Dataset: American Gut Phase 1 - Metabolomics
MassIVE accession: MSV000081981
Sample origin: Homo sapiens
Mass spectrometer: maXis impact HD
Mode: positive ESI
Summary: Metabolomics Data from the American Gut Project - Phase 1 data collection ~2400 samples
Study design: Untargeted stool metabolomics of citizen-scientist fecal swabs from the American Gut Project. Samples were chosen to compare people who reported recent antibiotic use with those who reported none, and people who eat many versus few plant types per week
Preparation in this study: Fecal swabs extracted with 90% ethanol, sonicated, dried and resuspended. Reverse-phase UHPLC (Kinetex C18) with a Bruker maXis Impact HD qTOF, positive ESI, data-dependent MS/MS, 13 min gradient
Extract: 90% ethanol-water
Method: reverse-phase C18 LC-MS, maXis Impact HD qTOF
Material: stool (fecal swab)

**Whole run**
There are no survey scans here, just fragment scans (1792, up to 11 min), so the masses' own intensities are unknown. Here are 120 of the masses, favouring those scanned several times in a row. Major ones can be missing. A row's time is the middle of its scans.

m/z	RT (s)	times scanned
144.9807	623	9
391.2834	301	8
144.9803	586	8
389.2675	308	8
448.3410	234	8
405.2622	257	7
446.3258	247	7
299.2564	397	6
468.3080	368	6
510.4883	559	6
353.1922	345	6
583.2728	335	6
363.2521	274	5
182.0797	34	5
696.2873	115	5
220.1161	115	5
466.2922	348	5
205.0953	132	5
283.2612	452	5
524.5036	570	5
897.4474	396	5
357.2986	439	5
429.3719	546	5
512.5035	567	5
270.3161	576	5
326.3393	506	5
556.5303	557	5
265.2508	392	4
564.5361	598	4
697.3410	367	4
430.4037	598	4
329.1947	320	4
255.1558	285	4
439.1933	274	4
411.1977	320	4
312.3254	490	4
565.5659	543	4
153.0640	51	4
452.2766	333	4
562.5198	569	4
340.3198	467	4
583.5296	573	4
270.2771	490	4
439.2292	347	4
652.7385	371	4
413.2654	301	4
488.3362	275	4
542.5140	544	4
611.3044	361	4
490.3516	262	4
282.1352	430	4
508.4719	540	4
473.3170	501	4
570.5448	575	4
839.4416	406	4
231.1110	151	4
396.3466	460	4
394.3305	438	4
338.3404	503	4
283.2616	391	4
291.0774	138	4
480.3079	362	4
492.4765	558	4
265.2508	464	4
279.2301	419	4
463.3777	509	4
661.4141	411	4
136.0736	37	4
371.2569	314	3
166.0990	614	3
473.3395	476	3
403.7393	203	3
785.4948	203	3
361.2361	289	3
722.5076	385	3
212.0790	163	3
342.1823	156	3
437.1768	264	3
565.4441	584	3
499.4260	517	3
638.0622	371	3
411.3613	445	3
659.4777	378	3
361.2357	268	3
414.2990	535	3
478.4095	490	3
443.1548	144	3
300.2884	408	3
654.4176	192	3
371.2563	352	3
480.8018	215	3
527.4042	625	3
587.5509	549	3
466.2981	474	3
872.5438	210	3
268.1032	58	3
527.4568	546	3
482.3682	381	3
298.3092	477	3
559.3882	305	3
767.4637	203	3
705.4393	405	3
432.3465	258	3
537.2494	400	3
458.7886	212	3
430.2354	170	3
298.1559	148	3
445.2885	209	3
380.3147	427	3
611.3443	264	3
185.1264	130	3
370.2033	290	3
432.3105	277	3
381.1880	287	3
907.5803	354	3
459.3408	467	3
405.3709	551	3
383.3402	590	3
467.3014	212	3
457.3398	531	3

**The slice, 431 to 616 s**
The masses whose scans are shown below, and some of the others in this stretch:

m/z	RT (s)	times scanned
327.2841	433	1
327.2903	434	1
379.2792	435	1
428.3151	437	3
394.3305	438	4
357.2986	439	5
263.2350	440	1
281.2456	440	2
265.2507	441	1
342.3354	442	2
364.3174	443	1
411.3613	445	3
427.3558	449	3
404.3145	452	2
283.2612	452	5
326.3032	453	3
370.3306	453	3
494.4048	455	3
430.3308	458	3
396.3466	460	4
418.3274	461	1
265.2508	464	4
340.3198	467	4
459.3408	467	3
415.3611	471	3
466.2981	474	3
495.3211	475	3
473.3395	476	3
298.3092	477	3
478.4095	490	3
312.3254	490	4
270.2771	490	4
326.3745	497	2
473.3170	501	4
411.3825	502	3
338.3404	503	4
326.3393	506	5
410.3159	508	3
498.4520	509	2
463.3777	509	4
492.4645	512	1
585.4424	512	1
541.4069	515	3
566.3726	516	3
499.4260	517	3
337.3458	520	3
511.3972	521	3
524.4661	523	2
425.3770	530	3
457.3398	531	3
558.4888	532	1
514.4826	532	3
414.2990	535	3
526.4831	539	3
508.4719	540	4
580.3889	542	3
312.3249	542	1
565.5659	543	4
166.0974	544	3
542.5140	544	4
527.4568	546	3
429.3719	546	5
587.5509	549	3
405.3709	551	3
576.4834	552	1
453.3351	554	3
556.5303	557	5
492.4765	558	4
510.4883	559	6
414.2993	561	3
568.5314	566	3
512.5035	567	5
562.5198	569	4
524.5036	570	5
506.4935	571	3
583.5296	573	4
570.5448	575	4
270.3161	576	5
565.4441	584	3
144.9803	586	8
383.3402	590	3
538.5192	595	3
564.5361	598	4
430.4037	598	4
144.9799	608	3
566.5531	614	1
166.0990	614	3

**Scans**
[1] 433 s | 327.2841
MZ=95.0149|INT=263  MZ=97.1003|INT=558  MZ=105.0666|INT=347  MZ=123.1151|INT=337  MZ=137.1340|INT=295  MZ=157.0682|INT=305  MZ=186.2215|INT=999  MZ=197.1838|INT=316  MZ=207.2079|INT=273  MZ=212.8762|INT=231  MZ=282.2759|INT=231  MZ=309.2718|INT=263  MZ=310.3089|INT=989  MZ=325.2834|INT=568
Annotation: Losses from the precursor: H2O to 309.2718. Small ions: 97.1003 C7H13+.

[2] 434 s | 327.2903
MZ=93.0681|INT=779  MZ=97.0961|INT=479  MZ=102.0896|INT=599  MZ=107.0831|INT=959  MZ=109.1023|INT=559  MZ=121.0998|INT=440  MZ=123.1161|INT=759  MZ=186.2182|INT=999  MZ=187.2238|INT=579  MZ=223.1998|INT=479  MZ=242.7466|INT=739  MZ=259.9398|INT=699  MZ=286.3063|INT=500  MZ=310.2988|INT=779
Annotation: Tentative composition C20H39O3+. This scan alone may not settle the call.

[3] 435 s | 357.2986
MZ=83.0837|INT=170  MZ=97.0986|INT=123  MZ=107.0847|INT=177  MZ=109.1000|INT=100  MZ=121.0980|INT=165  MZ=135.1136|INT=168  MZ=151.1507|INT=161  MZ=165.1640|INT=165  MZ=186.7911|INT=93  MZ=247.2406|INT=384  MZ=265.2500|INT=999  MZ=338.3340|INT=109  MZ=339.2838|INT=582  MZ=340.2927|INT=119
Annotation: Ion C21H41O4+, likely [M+H]+ of C21H40O4; structure open. Estimated probability 0.92. Likely class: Glycerolipids.
Peaks:
  83.0837 = C6H11+
  107.0847 = C8H11+
  109.1000 = C8H13+
  247.2406 = C18H31+
  265.2500 = C18H33O+ (C3H8O3 lost)
  339.2838 = C21H39O3+ (H2O lost)

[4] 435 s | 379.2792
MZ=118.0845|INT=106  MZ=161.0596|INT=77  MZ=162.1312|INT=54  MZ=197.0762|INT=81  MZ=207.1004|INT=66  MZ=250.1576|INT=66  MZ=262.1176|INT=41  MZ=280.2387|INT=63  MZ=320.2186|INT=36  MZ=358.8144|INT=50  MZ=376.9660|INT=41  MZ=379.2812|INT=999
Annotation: Elutes with scan 3, and the two masses fit one molecule, C21H40O4, as [M+H]+ there and [M+Na]+ here. From this scan alone: Tentative composition C23H39O4+. This scan alone may not settle the call.

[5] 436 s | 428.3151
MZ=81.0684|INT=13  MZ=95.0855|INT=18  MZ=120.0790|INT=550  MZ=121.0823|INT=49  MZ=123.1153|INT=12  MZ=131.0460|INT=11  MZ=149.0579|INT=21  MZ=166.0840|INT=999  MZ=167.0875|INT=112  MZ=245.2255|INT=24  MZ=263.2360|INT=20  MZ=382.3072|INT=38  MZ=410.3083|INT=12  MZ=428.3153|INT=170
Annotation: FA 18:2 amide of phenylalanine, C27H41NO3, [M+H]+ (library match). The chain is known only by its carbons and double bonds. Class: N-acyl amide.
Peaks:
  81.0684 = C6H9+
  95.0855 = C7H11+
  120.0790 = C8H10N+
  123.1153 = C9H15+
  149.0579 = C9H9O2+
  166.0840 = C9H12NO2+
  245.2255 = C18H29+ (C9H13NO3 lost)
  263.2360 = C18H31O+ (C9H11NO2 lost)
  382.3072 = C26H40NO+ (CH2O2 lost)
  428.3153 = C27H42NO3+ (precursor)

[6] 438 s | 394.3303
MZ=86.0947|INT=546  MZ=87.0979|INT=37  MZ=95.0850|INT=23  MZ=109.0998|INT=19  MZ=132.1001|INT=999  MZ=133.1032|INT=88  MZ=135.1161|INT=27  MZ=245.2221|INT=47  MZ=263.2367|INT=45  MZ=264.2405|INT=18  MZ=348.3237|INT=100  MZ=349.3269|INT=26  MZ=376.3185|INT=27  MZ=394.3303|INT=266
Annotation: A weak lead: FA 18:2 amide of leucine, C24H43NO3, [M+H]+. Estimated probability 0.65.
Peaks:
  86.0947 = C5H12N+
  132.1001 = C6H14NO2+
  245.2221 = C18H29+ (C6H15NO3 lost)
  263.2367 = C18H31O+ (C6H13NO2 lost)
  348.3237 = C23H42NO+ (CH2O2 lost)
  394.3303 = C24H44NO3+ (precursor)

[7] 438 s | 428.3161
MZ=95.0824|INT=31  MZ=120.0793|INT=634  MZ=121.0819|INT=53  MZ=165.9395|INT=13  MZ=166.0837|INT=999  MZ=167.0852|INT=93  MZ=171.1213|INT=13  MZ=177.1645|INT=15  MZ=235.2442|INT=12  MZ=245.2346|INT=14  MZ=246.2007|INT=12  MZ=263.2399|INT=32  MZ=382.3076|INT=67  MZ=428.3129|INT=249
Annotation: C27H41NO3, seen as [M+H]+: FA 18:2 amide of phenylalanine. Belongs to N-acyl amide.
Peaks:
  120.0793 = C8H10N+
  166.0837 = C9H12NO2+
  382.3076 = C26H40NO+ (CH2O2 lost)
  428.3129 = C27H42NO3+ (precursor)

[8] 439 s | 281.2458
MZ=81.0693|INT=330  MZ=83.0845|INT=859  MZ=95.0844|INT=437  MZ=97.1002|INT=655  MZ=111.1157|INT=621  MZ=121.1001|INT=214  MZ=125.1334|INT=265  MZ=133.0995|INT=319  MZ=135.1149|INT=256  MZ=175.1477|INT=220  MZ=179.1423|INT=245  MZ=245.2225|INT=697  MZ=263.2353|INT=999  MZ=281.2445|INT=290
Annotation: Ion C18H33O2+, likely [M+H]+ of C18H32O2; structure open. Estimated probability 0.82. Likely class: Fatty Acyls.
Peaks:
  81.0693 = C6H9+
  83.0845 = C6H11+ (C12H22O2 lost)
  95.0844 = C7H11+ (C11H22O2 lost)
  97.1002 = C7H13+ (C11H20O2 lost)
  111.1157 = C8H15+ (C10H18O2 lost)
  121.1001 = C9H13+ (C9H20O2 lost)
  133.0995 = C10H13+
  135.1149 = C10H15+ (C8H18O2 lost)
  179.1423 = C12H19O+ (C6H14O lost)
  245.2225 = C18H29+ (2 H2O lost)
  263.2353 = C18H31O+ (H2O lost)
  281.2445 = C18H33O2+ (precursor)

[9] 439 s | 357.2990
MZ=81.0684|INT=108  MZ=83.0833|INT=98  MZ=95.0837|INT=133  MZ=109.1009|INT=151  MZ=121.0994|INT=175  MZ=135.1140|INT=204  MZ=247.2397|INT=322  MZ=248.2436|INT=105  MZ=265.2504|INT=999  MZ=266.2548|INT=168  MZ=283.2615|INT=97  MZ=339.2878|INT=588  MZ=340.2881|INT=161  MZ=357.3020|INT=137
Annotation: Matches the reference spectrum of MG 18:1: C21H40O4, ion [M+H]+. Class: monoacylglycerol.
Peaks:
  81.0684 = C6H9+
  95.0837 = C7H11+
  109.1009 = C8H13+
  121.0994 = C9H13+
  247.2397 = C18H31+
  265.2504 = C18H33O+ (C3H8O3 lost)
  283.2615 = C18H35O2+ (C3H6O2 lost)
  339.2878 = C21H39O3+ (H2O lost)

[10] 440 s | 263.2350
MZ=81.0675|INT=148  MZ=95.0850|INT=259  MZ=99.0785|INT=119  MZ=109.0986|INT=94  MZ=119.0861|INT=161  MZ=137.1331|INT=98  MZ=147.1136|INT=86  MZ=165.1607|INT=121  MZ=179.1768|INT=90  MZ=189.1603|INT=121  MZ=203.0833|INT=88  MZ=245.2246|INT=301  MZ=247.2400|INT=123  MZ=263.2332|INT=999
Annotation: Appears at about the same time as scan 8, and the two masses fit one molecule, C18H32O2, as [M+H]+ there and [M+H-H2O]+ here. That would make the ion C18H31O+.

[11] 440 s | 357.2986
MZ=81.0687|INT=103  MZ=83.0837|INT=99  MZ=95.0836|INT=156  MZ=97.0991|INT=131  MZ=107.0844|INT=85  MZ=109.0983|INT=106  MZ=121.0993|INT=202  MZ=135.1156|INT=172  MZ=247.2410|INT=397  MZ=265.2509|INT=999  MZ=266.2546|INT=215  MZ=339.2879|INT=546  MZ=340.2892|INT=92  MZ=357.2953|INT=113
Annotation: [M+H]+ of MG 18:1, C21H40O4; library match, given at the level the spectrum supports. The chain is known only by its carbons and double bonds. Class: monoacylglycerol.
Peaks:
  81.0687 = C6H9+
  83.0837 = C6H11+
  95.0836 = C7H11+
  97.0991 = C7H13+
  107.0844 = C8H11+
  121.0993 = C9H13+
  135.1156 = C10H15+
  247.2410 = C18H31+
  265.2509 = C18H33O+ (C3H8O3 lost)
  339.2879 = C21H39O3+ (H2O lost)
  357.2953 = C21H41O4+ (precursor)

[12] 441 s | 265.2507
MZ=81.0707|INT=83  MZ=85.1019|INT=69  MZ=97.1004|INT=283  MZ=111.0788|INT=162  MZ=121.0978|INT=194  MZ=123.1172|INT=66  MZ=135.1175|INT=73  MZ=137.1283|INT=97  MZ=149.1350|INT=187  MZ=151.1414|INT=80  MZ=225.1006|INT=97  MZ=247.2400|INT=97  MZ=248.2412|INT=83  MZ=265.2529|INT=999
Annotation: Ion formula C18H33O+; adduct and structure open.

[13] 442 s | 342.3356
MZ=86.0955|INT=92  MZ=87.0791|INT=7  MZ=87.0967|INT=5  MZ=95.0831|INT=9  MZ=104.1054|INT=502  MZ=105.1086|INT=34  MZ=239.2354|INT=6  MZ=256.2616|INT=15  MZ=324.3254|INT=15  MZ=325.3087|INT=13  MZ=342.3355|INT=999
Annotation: Ion C21H44NO2+, likely [M+H]+ of C21H43NO2; structure open. Estimated probability 0.94.
Peaks:
  86.0955 = C5H12N+
  104.1054 = C5H14NO+
  342.3355 = C21H44NO2+ (precursor)

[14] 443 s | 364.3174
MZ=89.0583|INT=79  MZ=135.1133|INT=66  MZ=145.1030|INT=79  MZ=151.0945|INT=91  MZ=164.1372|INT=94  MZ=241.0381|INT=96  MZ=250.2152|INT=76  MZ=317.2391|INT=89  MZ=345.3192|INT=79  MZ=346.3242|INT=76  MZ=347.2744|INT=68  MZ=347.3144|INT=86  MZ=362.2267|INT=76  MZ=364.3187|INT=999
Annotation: Appears at about the same time as scan 13, and the two masses fit one molecule, C21H43NO2, as [M+H]+ there and [M+Na]+ here. So this ion is probably C21H43NNaO2+.

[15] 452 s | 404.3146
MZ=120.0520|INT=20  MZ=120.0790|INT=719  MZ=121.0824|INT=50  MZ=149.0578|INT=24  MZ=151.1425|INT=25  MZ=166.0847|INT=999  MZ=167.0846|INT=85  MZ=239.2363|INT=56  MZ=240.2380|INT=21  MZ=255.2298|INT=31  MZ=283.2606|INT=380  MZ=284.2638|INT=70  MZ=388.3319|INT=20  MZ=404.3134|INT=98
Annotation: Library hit: Phe-C16:0; C25H41NO3; [M+H]+; CCCCCCCCCCCCCCCC(=O)NC(Cc1ccccc1)C(=O)O. Chain, branch and double-bond positions are not determined.
Peaks:
  120.0790 = C8H10N+
  149.0578 = C9H9O2+
  166.0847 = C9H12NO2+
  239.2363 = C16H31O+ (C9H11NO2 lost)
  283.2606 = C18H35O2+ (C7H7NO lost)
  404.3134 = C25H42NO3+ (precursor)

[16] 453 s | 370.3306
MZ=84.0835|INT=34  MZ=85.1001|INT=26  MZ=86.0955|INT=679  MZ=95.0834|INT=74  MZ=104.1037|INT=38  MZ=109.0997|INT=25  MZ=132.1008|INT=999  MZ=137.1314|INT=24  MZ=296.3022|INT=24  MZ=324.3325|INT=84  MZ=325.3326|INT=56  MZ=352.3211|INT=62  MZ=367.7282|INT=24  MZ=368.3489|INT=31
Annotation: Ion C22H44NO3+, likely [M+H]+ of C22H43NO3; structure open. Estimated probability 0.96. Likely class: Carboxylic acids and derivatives.
Structure candidates for C22H43NO3 [M+H]+, most likely first:
  Leu-C16:0, CCCCCCCCCCCCCCCC(=O)NC(CC(C)C)C(=O)O 0.39
  N-Palmitoyl isoleucine, CCCCCCCCCCCCCCCC(=O)NC(C(=O)O)C(C)CC 0.15
  none of these 0.46
Peaks:
  86.0955 = C5H12N+
  95.0834 = C7H11+
  132.1008 = C6H14NO2+
  352.3211 = C22H42NO2+ (H2O lost)

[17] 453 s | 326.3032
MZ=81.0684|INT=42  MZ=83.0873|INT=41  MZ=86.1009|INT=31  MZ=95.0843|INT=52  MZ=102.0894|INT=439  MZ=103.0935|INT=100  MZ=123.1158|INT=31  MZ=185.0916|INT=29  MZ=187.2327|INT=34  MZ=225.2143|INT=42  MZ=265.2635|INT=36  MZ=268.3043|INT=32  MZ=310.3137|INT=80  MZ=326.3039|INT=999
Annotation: Ion C20H40NO2+, likely [M+H]+ of C20H39NO2; structure open. Estimated probability 0.72.
Peaks:
  81.0684 = C6H9+
  95.0843 = C7H11+
  102.0894 = C5H12NO+
  123.1158 = C9H15+
  326.3039 = C20H40NO2+ (precursor)

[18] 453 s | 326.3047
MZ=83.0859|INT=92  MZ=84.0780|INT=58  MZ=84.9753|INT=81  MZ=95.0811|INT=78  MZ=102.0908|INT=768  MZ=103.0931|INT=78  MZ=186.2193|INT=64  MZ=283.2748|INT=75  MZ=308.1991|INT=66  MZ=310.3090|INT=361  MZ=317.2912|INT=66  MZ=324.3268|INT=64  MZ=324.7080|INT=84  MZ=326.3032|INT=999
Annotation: Ion formula C20H40NO2+; adduct and structure open. Estimated probability 0.90.
Structure candidates for C20H39NO2 [M+H]+, most likely first:
  N-(4-oxopentyl)pentadecanamide, CCCCCCCCCCCCCCC(=O)NCCCC(C)=O 0.11
  none of these 0.89
Peaks:
  83.0859 = C6H11+
  102.0908 = C5H12NO+
  186.2193 = C12H28N+ (C8H12O2 lost)
  326.3032 = C20H40NO2+ (precursor)

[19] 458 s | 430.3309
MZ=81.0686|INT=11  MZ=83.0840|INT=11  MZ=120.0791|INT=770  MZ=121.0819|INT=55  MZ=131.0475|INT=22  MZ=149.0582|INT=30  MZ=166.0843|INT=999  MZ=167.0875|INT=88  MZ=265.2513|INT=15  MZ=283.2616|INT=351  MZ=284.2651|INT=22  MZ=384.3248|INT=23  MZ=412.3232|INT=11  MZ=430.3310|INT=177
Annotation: [M+H]+ of FA 18:1 amide of phenylalanine, C27H43NO3; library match, given at the level the spectrum supports.
Peaks:
  81.0686 = C6H9+
  83.0840 = C6H11+
  120.0791 = C8H10N+
  131.0475 = C9H7O+
  149.0582 = C9H9O2+
  166.0843 = C9H12NO2+
  265.2513 = C18H33O+ (C9H11NO2 lost)
  384.3248 = C26H42NO+ (CH2O2 lost)
  430.3310 = C27H44NO3+ (precursor)

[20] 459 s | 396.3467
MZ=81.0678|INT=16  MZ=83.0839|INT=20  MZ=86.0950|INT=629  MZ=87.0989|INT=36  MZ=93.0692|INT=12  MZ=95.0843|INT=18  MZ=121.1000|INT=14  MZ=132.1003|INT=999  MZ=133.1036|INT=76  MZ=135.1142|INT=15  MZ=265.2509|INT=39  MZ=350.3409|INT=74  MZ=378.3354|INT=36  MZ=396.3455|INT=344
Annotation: Lipid FA 18:1 amide of leucine (C24H45NO3, [M+H]+), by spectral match. Belongs to N-acyl amide.
Peaks:
  81.0678 = C6H9+
  83.0839 = C6H11+
  86.0950 = C5H12N+
  93.0692 = C7H9+
  95.0843 = C7H11+
  121.1000 = C9H13+
  132.1003 = C6H14NO2+
  265.2509 = C18H33O+ (C6H13NO2 lost)
  350.3409 = C23H44NO+ (CH2O2 lost)
  396.3455 = C24H46NO3+ (precursor)

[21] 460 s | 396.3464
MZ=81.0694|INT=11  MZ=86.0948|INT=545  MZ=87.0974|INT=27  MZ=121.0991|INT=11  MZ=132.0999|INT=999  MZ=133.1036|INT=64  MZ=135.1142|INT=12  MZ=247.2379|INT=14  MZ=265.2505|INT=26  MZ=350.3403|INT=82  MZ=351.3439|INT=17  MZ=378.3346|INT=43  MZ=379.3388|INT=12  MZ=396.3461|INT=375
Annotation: C24H45NO3, seen as [M+H]+: FA 18:1 amide of leucine.
Peaks:
  81.0694 = C6H9+
  86.0948 = C5H12N+
  121.0991 = C9H13+
  132.0999 = C6H14NO2+
  135.1142 = C10H15+
  247.2379 = C18H31+ (C6H15NO3 lost)
  265.2505 = C18H33O+ (C6H13NO2 lost)
  350.3403 = C23H44NO+ (CH2O2 lost)
  396.3461 = C24H46NO3+ (precursor)

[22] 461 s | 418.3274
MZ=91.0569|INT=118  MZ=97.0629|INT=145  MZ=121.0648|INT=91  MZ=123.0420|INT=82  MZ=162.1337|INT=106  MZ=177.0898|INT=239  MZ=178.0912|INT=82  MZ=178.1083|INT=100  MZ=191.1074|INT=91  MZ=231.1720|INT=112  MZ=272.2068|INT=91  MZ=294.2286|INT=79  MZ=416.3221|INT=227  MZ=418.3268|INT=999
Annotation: Appears at about the same time as scan 20, and together they fit one molecule, C24H45NO3, as [M+H]+ there and [M+Na]+ here. Without that clue: Tentative composition C26H44NO3+. This scan alone may not settle the call.

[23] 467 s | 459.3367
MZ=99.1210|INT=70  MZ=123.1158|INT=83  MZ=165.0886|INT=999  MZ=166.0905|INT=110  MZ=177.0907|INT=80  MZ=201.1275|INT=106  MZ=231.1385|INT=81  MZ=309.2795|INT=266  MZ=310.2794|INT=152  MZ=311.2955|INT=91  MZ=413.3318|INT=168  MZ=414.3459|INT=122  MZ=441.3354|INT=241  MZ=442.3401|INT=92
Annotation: Losses from the precursor: CH2O2 to 413.3318. Small ions: 123.1158 C9H15+.

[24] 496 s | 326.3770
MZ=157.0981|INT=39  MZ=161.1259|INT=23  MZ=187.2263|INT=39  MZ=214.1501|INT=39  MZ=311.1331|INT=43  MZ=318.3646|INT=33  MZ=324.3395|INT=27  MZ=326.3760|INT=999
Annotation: Tentative composition C22H48N+. This scan alone may not settle the call.

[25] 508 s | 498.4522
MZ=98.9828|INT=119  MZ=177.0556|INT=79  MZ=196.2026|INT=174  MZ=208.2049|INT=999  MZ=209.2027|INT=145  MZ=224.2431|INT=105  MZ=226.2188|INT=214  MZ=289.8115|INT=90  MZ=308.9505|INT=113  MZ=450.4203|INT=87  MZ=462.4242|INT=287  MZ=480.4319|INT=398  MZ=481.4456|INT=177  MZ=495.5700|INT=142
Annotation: Ion formula C30H60NO4+; adduct and structure open. This scan alone may not settle the call. Estimated probability 0.96.
Peaks:
  196.2026 = C13H26N+
  208.2049 = C14H26N+
  462.4242 = C30H56NO2+ (2 H2O lost)

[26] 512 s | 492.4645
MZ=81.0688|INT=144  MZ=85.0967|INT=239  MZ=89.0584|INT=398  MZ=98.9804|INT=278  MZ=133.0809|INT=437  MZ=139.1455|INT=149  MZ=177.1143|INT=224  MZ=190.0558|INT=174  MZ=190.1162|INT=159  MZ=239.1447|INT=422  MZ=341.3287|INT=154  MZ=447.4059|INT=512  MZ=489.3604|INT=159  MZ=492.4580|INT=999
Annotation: Losses from the precursor: C2H7N to 447.4059. Small ions: 139.1455 C10H19+, 89.0584 C4H9O2+. Commonly read as 89.0584 (polyethylene glycol unit), though other structures fit.

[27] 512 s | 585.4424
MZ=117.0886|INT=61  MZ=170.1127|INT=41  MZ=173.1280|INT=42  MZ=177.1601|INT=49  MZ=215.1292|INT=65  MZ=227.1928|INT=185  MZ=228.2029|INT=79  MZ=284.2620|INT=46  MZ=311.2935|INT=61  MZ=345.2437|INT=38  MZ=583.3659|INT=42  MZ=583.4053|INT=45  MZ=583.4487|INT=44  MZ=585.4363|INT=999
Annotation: No annotation.

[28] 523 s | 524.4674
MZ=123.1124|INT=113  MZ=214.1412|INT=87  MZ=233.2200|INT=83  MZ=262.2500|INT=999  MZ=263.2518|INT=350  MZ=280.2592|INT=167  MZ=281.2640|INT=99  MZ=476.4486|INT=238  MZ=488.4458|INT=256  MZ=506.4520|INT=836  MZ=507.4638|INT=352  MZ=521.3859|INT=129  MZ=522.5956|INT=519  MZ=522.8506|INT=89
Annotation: Ion C32H62NO4+, likely [M+H]+ of C32H61NO4; structure open. Estimated probability 0.72.
Peaks:
  214.1412 = C11H20NO3+
  262.2500 = C18H32N+
  280.2592 = C18H34NO+
  488.4458 = C32H58NO2+ (2 H2O lost)
  506.4520 = C32H60NO3+ (H2O lost)

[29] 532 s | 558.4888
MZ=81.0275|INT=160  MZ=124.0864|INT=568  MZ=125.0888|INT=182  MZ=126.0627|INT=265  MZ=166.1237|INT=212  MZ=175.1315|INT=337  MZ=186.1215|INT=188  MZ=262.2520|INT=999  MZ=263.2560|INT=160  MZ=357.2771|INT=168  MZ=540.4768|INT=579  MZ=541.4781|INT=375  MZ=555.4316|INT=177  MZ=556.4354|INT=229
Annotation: Tentative composition C34H65NNaO3+. This ion alone may not settle the call. Estimated probability 0.53.
Peaks:
  175.1315 = C9H19O3+
  262.2520 = C18H32N+

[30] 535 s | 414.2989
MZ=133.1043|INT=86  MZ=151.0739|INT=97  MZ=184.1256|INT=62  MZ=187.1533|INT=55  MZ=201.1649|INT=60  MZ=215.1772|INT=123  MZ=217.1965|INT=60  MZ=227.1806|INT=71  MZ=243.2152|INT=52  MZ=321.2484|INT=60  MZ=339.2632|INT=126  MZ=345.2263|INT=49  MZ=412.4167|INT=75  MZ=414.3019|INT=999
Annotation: Losses from the precursor: C2H5NO2 to 339.2632.

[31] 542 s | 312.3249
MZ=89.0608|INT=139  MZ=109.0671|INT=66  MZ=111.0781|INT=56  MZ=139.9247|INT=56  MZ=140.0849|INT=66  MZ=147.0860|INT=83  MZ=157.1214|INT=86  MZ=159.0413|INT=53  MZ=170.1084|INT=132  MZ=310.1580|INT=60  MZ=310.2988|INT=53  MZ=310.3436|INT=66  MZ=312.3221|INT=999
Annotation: Tentative composition C20H42NO+. This scan alone may not settle the call.

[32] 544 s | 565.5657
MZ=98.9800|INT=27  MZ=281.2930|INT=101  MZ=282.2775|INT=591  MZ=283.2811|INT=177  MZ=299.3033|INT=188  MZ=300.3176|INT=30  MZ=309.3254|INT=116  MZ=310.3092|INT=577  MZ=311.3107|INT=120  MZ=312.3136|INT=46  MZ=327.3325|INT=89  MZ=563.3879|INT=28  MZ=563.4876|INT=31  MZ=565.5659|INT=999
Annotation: Likely N-[2-(hexadecanoylamino)ethyl]octadecanamide, CCCCCCCCCCCCCCCCCC(=O)NCCNC(=O)CCCCCCCCCCCCCCC or a close isomer (C36H72N2O2, [M+H]+). Estimated probability 0.71.
Peaks:
  281.2930 = C18H37N2+
  282.2775 = C18H36NO+
  299.3033 = C18H39N2O+
  309.3254 = C20H41N2+
  310.3092 = C20H40NO+
  327.3325 = C20H43N2O+
  565.5659 = C36H73N2O2+ (precursor)

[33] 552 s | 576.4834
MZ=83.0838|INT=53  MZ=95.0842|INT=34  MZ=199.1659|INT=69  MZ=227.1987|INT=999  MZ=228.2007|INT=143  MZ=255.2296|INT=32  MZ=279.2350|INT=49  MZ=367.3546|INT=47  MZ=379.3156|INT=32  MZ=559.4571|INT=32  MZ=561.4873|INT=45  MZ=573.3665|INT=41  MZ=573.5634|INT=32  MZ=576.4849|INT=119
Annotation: [M+NH4]+ of C32H62O7; a weak lead is CCCCCCCCCCCC(=O)OCCOCCOCCOCCOC(=O)CCCCCCCCCCC or something close to it. Estimated probability 0.61. Likely class: Glycerolipids.
Peaks:
  83.0838 = C6H11+
  199.1659 = C12H23O2+
  227.1987 = C14H27O2+
  367.3546 = C24H47O2+
  576.4849 = C32H66NO7+ (precursor)

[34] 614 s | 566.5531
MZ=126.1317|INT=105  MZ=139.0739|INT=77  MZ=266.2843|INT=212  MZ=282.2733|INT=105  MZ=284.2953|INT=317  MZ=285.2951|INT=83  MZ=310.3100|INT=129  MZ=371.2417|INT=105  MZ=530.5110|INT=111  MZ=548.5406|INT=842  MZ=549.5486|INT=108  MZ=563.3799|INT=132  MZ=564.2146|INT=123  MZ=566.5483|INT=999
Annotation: Ion formula C36H72NO3+; adduct and structure open. This scan alone may not settle the call. Estimated probability 0.96.
Peaks:
  139.0739 = C8H11O2+
  266.2843 = C18H36N+
  310.3100 = C20H40NO+
  548.5406 = C36H70NO2+ (H2O lost)
  566.5483 = C36H72NO3+ (precursor)

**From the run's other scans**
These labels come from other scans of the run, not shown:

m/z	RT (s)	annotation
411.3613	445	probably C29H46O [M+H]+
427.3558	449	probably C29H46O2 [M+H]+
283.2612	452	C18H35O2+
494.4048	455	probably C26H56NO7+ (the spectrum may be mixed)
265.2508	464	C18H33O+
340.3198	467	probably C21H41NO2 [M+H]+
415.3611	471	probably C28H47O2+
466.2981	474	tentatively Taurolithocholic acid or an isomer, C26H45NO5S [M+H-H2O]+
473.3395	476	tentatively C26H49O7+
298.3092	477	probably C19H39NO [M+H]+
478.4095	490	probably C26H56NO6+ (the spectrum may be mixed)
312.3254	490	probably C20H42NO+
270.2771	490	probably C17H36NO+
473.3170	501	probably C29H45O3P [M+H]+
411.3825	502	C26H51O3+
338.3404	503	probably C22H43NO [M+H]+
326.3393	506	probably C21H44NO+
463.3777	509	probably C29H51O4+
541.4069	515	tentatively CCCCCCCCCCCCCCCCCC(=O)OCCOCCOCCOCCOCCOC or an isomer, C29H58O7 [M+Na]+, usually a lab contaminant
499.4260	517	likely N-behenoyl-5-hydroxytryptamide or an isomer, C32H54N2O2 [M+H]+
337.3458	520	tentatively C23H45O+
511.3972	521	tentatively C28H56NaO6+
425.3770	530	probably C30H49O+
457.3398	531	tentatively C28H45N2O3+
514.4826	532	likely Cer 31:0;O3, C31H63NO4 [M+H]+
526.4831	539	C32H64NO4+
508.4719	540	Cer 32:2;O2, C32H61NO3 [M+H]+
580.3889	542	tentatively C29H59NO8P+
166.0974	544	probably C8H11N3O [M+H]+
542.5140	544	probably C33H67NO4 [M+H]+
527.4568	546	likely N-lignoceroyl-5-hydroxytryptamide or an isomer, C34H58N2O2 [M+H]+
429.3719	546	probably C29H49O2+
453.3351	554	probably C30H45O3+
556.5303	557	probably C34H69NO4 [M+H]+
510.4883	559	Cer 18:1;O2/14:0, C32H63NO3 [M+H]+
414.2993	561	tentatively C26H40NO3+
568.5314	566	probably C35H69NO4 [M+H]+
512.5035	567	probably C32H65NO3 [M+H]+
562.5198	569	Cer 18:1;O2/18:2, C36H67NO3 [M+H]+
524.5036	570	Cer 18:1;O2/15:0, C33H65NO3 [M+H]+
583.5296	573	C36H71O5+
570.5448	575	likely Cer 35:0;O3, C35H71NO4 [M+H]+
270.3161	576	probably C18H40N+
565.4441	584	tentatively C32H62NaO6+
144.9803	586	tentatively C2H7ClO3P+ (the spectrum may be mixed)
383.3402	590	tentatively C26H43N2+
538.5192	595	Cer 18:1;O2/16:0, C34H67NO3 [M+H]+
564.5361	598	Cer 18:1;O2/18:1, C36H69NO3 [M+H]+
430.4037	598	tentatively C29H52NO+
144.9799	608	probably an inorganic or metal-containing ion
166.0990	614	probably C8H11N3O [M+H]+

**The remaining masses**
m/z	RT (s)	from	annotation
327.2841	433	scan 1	unknown
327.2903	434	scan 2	tentatively C20H39O3+
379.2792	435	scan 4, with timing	tentatively C23H39O4+, though it may just be [M+Na]+ of the molecule that gives 357.2986 (putatively MG 18:1)
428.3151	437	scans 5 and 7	putatively FA 18:2 amide of phenylalanine, C27H41NO3 [M+H]+
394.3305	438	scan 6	tentatively FA 18:2 amide of leucine, C24H43NO3 [M+H]+
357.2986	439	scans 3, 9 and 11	putatively MG 18:1, C21H40O4 [M+H]+
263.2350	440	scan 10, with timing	probably [M+H-H2O]+ of the molecule that gives 281.2456 (C18H32O2)
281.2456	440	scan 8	probably C18H32O2 [M+H]+
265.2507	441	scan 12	probably C18H33O+
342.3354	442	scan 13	probably C21H43NO2 [M+H]+
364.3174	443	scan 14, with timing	probably [M+Na]+ of the molecule that gives 342.3354 (C21H43NO2)
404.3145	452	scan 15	putatively Phe-C16:0 or an isomer, C25H41NO3 [M+H]+
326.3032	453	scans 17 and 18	probably C20H39NO2 [M+H]+
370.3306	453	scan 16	probably C22H43NO3 [M+H]+
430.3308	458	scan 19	putatively FA 18:1 amide of phenylalanine, C27H43NO3 [M+H]+
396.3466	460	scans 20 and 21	putatively FA 18:1 amide of leucine, C24H45NO3 [M+H]+
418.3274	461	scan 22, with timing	tentatively C26H44NO3+, though it may just be [M+Na]+ of the molecule that gives 396.3466 (putatively FA 18:1 amide of leucine)
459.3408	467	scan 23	unknown
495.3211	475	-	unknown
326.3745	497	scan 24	tentatively C22H48N+
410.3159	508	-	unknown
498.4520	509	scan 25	probably C30H60NO4+
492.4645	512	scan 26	unknown
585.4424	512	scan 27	unknown
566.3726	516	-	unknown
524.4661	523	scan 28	probably C32H61NO4 [M+H]+
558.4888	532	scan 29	tentatively C34H65NNaO3+
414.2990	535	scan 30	unknown
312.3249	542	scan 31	tentatively C20H42NO+
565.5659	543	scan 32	likely N-[2-(hexadecanoylamino)ethyl]octadecanamide or an isomer, C36H72N2O2 [M+H]+, usually a lab contaminant
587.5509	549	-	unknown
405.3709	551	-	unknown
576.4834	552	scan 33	tentatively CCCCCCCCCCCC(=O)OCCOCCOCCOCCOC(=O)CCCCCCCCCCC or an isomer, C32H62O7 [M+NH4]+, usually a lab contaminant
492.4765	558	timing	probably [M+H-H2O]+ of the molecule that gives 510.4883 (Cer 18:1;O2/14:0)
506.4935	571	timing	probably [M+H-H2O]+ of the molecule that gives 524.5036 (Cer 18:1;O2/15:0)
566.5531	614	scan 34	probably C36H72NO3+

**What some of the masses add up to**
- At 440 s, 2 masses probably come from one molecule, C18H32O2: 281.2456 [M+H]+ and 263.2350 [M+H-H2O]+.
- At 442 s, 2 masses probably come from one molecule, C21H43NO2: 342.3354 [M+H]+ and 364.3174 [M+Na]+.
- At 559 s, 2 masses probably come from one molecule, Cer 18:1;O2/14:0 (C32H63NO3): 510.4883 [M+H]+ and 492.4765 [M+H-H2O]+.
- At 570 s, 2 masses probably come from one molecule, Cer 18:1;O2/15:0 (C33H65NO3): 524.5036 [M+H]+ and 506.4935 [M+H-H2O]+.